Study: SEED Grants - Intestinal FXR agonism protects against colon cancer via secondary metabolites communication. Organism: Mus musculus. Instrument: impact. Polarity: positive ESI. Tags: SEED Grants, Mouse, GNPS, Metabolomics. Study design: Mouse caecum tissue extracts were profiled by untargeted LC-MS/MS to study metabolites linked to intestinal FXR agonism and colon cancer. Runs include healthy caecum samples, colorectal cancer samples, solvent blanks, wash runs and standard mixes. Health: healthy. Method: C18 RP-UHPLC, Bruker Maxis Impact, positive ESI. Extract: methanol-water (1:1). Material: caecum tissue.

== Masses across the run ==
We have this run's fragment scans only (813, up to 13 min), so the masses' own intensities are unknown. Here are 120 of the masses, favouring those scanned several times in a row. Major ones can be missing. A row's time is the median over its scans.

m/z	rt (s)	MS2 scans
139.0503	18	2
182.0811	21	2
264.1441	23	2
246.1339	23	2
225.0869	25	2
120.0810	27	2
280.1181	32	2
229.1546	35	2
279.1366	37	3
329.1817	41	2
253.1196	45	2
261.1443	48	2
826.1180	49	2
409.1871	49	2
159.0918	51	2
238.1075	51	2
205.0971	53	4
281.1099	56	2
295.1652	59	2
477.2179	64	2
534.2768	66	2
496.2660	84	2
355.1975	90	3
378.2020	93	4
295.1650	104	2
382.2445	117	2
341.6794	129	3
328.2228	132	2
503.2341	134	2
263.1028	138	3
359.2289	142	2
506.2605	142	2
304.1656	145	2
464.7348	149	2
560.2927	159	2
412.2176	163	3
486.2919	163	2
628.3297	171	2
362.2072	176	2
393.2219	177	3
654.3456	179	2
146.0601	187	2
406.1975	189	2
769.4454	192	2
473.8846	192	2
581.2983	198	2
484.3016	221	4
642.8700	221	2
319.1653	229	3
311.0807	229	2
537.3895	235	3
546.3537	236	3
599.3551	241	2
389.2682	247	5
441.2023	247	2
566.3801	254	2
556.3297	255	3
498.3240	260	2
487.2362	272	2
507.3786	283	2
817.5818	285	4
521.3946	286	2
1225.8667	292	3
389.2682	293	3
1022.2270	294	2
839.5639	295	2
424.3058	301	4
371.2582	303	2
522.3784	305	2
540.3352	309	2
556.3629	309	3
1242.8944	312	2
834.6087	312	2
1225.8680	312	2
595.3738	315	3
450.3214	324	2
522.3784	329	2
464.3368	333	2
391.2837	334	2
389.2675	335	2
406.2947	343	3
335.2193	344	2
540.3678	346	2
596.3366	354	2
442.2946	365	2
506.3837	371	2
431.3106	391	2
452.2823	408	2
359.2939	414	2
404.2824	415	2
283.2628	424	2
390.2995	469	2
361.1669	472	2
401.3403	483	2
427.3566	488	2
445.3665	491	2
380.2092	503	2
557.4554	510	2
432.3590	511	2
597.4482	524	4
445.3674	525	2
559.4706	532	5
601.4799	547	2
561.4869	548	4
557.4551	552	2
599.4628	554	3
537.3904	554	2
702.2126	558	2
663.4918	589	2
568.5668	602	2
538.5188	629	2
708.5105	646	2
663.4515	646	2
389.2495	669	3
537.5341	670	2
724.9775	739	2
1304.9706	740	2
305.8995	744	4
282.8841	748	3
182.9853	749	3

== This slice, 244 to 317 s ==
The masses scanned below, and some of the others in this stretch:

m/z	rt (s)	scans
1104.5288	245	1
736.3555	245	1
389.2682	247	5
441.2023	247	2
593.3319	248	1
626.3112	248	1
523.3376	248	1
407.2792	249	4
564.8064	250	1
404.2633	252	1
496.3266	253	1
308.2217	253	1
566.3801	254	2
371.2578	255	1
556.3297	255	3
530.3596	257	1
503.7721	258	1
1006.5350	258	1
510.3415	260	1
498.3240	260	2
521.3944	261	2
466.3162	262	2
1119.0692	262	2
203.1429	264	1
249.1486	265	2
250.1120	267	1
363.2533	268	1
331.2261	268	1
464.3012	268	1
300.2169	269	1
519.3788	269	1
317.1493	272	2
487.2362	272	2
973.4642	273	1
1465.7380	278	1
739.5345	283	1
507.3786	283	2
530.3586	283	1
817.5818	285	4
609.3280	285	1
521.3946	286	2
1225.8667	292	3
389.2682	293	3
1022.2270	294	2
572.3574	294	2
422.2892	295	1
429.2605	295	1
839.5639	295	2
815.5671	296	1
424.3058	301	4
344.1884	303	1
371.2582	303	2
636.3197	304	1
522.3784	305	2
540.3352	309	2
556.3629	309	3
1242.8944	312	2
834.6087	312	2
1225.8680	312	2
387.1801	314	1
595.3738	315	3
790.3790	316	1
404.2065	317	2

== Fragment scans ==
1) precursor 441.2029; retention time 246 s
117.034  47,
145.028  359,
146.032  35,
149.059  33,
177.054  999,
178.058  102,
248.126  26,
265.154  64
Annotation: Marker ions: 177.054 feruloyl acylium. C24H28N2O6, [M+H]+: Diferuloyl putrescine or an isomer (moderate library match). COc1cc(C=CC(=O)NCCCCNC(=O)C=Cc2ccc(O)c(OC)c2)ccc1O. Belongs to Benzenoids / Phenols.

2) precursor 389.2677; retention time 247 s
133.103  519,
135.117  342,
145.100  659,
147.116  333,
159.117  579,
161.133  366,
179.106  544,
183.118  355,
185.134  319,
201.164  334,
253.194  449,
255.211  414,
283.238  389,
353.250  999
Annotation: Assigned ions: 255.211 C19H27+, 179.106 C11H15O2+, 159.117 C12H15+, 145.100 C11H13+. Ion formula C24H37O4+; adduct and structure open.

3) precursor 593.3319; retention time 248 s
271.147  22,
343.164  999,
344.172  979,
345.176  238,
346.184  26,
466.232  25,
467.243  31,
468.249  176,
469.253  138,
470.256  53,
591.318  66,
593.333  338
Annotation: Assigned product ions: 468.249 C26H34N3O5+, 343.164 C19H23N2O4+. Ion C33H45N4O6+, likely [M+H]+ of C33H44N4O6; structure open. Class: Tetrapyrroles and derivatives.
Ranked candidates for C33H44N4O6 [M+H]+:
CCC1=C(C)C(=O)NC1CC1=NC(=Cc2[nH]c(CC3NC(=O)C(CC)C3C)c(C)c2CCC(=O)O)C(CCC(=O)O)=C1C (in silico) (0.12)
CCC=C(C)C(Cc1[nH]c(C=C2N=C(CC3NC(=O)C(C)=C3CC)C(C)=C2CCC(=O)O)c(CCC(=O)O)c1C)NC=O (0.04)
none of these (0.84)

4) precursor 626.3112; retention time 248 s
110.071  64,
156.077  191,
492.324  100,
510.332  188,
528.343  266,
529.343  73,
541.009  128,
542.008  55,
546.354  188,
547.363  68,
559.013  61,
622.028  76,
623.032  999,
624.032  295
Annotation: Losses from the precursor: SO3 to 546.354. Small ions: 156.077 C6H10N3O2+, 110.071 C5H8N3+.

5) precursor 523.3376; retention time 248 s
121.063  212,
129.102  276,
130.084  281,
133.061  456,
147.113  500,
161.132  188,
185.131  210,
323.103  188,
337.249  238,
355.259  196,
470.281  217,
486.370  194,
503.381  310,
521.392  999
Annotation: Assigned ions: 147.113 C6H15N2O2+, 133.061 C4H9N2O3+. Tentative composition C28H47N2O7+.

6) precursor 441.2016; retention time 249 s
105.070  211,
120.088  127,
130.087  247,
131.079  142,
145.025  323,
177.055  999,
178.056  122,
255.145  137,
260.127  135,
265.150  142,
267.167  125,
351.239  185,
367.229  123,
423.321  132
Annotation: Fragments: 177.055 C10H9O3+, 145.025 C4H5N2O4+. Tentatively Diferuloyl putrescine, COc1cc(C=CC(=O)NCCCCNC(=O)C=Cc2ccc(O)c(OC)c2)ccc1O or a related isomer (C24H28N2O6, [M+H]+).

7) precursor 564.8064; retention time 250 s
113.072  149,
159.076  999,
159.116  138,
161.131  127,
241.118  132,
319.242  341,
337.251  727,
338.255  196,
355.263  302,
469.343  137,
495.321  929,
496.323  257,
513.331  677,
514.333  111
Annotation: Unassigned.

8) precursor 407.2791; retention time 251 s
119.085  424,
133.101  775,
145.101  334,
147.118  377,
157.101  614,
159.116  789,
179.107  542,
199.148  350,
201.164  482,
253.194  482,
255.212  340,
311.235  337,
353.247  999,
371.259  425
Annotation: Fragments: 353.247 C24H33O2+, 159.116 C12H15+. Ion C24H39O5+, likely [M+H]+ of C24H38O5; structure open. Class: Steroids and steroid derivatives.

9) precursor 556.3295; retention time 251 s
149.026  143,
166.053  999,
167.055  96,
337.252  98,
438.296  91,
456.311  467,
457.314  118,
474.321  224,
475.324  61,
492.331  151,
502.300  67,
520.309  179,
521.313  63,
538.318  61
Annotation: Peaks explained: 520.309 C29H46NO5S+, 492.331 C28H46NO6+, 474.321 C28H44NO5+, 456.311 C28H42NO4+, 166.053 C5H12NO3S+, 149.026 C5H9O3S+. Ion C29H50NO7S+, likely [M+H]+ of C29H49NO7S; structure open.
Ranked candidates for C29H49NO7S [M+H]+:
CC(CCC(=O)NC(CCS(C)=O)C(=O)O)C1CCC2C3C(O)C(O)C4CC(O)CCC4(C)C3CCC12C (in silico) (0.18)
none of these (0.82)

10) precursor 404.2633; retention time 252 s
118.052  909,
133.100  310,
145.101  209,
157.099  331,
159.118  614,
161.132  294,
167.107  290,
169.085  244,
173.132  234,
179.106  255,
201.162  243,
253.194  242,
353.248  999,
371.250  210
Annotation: Small ions: 167.107 C10H15O2+.

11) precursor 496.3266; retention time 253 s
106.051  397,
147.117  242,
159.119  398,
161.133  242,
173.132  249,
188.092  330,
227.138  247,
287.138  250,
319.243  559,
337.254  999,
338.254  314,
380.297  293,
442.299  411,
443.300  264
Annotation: Ion formula C27H46NO7+; adduct and structure open. A better scan would help confirm this.

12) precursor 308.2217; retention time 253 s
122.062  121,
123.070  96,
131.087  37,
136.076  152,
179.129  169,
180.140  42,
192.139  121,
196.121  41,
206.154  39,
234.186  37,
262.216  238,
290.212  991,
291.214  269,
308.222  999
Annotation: Ion C18H30NO3+, likely [M+H]+ of C18H29NO3; structure open. A better scan would help confirm this.
Ranked candidates for C18H29NO3 [M+H]+:
O=C(O)CC1(CN2CC3(CCCCC3)CC2=O)CCCCC1 (0.31)
1-hydroxy-12-(5-hydroxy-6-methylpyridin-2-yl)dodecan-6-one, Cc1nc(CCCCCCC(=O)CCCCCO)ccc1O (0.06)
none of these (0.63)

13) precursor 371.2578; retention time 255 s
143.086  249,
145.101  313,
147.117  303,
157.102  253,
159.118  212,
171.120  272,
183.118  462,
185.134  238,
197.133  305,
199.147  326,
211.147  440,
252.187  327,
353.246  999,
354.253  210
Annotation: Fragments: 353.246 C24H33O2+, 145.101 C11H13+. Ion formula C24H35O3+; adduct and structure open.

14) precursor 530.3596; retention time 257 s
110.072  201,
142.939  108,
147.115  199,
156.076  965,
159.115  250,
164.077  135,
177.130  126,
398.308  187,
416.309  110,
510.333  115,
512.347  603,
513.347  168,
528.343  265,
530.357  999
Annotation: Peaks explained: 512.347 C30H46N3O4+, 156.076 C6H10N3O2+. Tentative composition C30H48N3O5+.

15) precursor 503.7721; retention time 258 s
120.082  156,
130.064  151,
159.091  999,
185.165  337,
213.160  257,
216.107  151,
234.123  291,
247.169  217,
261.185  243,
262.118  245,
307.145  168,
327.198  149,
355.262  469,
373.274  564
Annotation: No annotation.

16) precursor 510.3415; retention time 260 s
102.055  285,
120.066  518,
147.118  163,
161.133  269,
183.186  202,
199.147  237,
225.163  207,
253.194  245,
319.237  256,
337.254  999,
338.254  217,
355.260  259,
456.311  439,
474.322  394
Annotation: Assigned product ions: 456.311 C28H42NO4+, 120.066 C4H10NO3+. Ion formula C28H48NO7+; adduct and structure open.

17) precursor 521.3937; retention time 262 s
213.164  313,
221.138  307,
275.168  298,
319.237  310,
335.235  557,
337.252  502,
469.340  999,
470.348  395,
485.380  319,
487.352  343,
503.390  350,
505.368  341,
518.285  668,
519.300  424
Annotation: Ion formula C30H53N2O5+; adduct and structure open. A better scan would help confirm this.

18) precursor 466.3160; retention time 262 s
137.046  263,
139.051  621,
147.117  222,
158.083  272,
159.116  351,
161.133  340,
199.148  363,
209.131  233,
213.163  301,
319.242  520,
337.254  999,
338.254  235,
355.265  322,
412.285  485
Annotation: Peaks explained: 412.285 C26H38NO3+, 319.242 C24H31+, 199.148 C15H19+. Ion formula C26H44NO6+; adduct and structure open.

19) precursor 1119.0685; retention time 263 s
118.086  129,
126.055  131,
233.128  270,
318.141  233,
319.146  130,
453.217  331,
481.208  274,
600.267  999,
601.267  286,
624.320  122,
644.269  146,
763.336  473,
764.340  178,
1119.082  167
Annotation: Small ions: 126.055 C6H8NO2+, 118.086 C5H12NO2+.

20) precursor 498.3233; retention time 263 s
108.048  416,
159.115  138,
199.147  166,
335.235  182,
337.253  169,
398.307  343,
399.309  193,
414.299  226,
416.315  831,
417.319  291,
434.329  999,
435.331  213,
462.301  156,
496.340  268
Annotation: Tentative composition C27H48NO5S+. A better scan would help confirm this.

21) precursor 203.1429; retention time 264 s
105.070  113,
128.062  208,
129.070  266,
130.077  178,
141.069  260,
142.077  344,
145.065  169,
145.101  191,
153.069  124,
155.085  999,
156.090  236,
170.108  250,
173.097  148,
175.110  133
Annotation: Assigned ions: 155.085 C12H11+, 145.101 C11H13+, 141.069 C11H9+, 129.070 C10H9+. Ion C14H19O+, likely [M+H]+ of C14H18O; structure open.

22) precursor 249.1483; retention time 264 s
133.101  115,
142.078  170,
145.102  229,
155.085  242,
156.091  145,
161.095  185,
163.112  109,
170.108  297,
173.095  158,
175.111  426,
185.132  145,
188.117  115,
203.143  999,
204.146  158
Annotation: Ion C15H21O3+, likely [M+H]+ of C15H20O3; structure open.
Ranked candidates for C15H20O3 [M+H]+:
Quadrone, CC1(C)CC23C4COC(=O)C2CCC1C3CC4=O (0.26)
CC1CC2OC(=O)C(C)C2CC2(C)CC(=O)C=C12 (0.03)
none of these (0.71)

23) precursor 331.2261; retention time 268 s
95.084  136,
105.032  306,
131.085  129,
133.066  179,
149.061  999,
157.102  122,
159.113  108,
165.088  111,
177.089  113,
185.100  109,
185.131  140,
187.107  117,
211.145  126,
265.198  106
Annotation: Tentative composition C21H31O3+. A better scan would help confirm this.

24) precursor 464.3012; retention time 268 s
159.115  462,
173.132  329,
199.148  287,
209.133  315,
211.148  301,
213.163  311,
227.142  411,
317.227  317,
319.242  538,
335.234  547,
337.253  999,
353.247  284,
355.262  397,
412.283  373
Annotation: Peaks explained: 355.262 C24H35O2+, 337.253 C24H33O+, 319.242 C24H31+. Ion formula C26H42NO6+; adduct and structure open. Class: Steroids and steroid derivatives.

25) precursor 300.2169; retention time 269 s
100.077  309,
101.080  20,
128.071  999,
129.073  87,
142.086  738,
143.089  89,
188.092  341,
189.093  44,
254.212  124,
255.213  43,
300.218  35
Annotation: Fragment formulas: 188.092 C8H14NO4+, 142.086 C7H12NO2+, 128.071 C6H10NO2+. Ion C16H30NO4+, likely [M+H]+ of C16H29NO4; structure open.
Ranked candidates for C16H29NO4 [M+H]+:
4-(2-ethylhexoxy)-4-oxo-2-pyrrolidin-1-ylbutanoic acid, CCCCC(CC)COC(=O)CC(C(=O)O)N1CCCC1 (0.22)
CCCCC(CC)COC(=O)CCN1CCCC1C(=O)O (in silico) (0.08)
none of these (0.70)

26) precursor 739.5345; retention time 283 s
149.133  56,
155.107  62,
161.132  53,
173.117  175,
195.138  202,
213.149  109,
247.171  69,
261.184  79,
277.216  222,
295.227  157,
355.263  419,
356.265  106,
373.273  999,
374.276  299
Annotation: Small ions: 173.117 C9H17O3+, 161.132 C12H17+, 155.107 C9H15O2+.

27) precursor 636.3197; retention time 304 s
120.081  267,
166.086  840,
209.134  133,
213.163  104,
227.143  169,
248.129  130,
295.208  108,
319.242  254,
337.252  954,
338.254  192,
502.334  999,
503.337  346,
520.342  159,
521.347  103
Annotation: Assigned ions: 502.334 C30H48NO3S+, 337.252 C24H33O+, 166.086 C9H12NO2+, 120.081 C8H10N+. Ion C33H50NO9S+, likely [M+H]+ of C33H49NO9S; structure open.
Ranked candidates for C33H49NO9S [M+H]+:
CC(CCC(=O)NC(Cc1ccccc1)C(=O)O)C1CCC2C3C(O)CC4CC(OS(=O)(=O)O)CCC4(C)C3CC(O)C12C (in silico) (0.16)
CC(CCC(=O)NC(Cc1ccccc1)C(=O)O)C1CCC2C3C(O)CC4CC(O)CCC4(C)C3CC(OS(=O)(=O)O)C12C (in silico) (0.06)
none of these (0.78)

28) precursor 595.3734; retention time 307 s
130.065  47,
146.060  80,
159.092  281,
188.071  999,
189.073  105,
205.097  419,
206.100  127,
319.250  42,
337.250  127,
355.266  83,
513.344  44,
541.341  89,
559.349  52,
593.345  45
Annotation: Fragments: 205.097 C11H13N2O2+, 188.071 C11H10NO2+, 159.092 C10H11N2+. Ion C35H51N2O6+, likely [M+H]+ of C35H50N2O6; structure open. Class: Steroids and steroid derivatives.

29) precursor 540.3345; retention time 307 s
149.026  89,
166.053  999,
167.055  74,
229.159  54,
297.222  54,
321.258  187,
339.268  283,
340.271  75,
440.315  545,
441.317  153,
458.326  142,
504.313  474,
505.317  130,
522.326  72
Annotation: Fragment formulas: 504.313 C29H46NO4S+, 440.315 C28H42NO3+, 339.268 C24H35O+, 229.159 C16H21O+, 166.053 C5H12NO3S+, 149.026 C5H9O3S+. Level 3: related to the [M+H]+ ion of Met-DCA, CSCCC(NC(=O)CCC(C)C1CCC2C3CCC4CC(O)CCC4(C)C3CC(O)C12C)C(=O)O, with +O (+15.9949 Da). That gives C29H49NO6S ([M+H]+). The scaffold is a hypothesis.

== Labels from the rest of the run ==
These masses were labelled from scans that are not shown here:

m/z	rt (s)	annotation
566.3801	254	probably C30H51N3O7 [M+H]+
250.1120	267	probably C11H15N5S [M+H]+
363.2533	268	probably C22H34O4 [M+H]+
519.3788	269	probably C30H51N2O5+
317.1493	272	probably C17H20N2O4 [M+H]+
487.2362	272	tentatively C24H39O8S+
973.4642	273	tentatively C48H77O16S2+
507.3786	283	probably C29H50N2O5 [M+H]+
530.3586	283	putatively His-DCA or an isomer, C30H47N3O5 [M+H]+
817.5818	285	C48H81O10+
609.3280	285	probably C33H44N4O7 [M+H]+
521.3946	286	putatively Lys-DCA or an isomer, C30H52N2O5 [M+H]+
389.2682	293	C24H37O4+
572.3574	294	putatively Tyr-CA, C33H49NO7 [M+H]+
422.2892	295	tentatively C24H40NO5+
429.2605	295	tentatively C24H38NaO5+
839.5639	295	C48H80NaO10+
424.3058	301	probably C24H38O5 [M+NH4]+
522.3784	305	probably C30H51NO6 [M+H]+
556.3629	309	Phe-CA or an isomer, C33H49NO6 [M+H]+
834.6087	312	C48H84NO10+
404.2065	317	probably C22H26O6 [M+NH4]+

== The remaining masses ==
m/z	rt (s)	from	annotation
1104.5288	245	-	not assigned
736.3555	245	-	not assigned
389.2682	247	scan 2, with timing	probably [M+H-H2O]+ of the molecule that gives 407.2792 (C24H38O5)
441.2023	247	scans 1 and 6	tentatively Diferuloyl putrescine or an isomer, C24H28N2O6 [M+H]+
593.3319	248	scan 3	probably C33H44N4O6 [M+H]+
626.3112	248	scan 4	not assigned
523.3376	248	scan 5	tentatively C28H47N2O7+
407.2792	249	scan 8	probably C24H38O5 [M+H]+
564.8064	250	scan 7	not assigned
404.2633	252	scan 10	not assigned
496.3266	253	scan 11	probably C27H46NO7+
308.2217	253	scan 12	probably C18H29NO3 [M+H]+
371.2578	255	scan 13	probably C24H35O3+
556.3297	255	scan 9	probably C29H49NO7S [M+H]+
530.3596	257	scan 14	tentatively C30H48N3O5+
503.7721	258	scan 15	not assigned
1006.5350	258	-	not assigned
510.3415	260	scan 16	probably C28H48NO7+
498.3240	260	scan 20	tentatively C27H48NO5S+
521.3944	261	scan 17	probably C30H53N2O5+
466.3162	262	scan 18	C26H44NO6+
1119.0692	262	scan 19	not assigned
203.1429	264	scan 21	probably C14H18O [M+H]+
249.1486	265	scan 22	probably C15H20O3 [M+H]+
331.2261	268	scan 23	tentatively C21H31O3+
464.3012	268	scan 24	C26H42NO6+
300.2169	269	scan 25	probably C16H29NO4 [M+H]+
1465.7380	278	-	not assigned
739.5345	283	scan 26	not assigned
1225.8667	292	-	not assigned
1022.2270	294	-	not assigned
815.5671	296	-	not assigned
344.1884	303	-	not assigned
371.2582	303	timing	probably [M+H-2H2O]+ of the molecule that gives 424.3058 (C24H38O5)
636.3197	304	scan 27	probably C33H49NO9S [M+H]+
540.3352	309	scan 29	probably C29H49NO6S [M+H]+
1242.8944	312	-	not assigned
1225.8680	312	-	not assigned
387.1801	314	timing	probably [M+H]+ of the molecule that gives 404.2065 (C22H26O6)
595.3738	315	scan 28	probably C35H50N2O6 [M+H]+
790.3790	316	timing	probably [2M+NH4]+ of the molecule that gives 404.2065 (C22H26O6)

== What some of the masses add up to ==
- At 249 s, 2 masses probably come from one molecule, C24H38O5: 407.2792 [M+H]+ and 389.2682 [M+H-H2O]+.
- At 301 s, 2 masses probably come from one molecule, C24H38O5: 424.3058 [M+NH4]+ and 371.2582 [M+H-2H2O]+.
- At 317 s, 3 masses probably come from one molecule, C22H26O6: 404.2065 [M+NH4]+, 387.1801 [M+H]+ and 790.3790 [2M+NH4]+.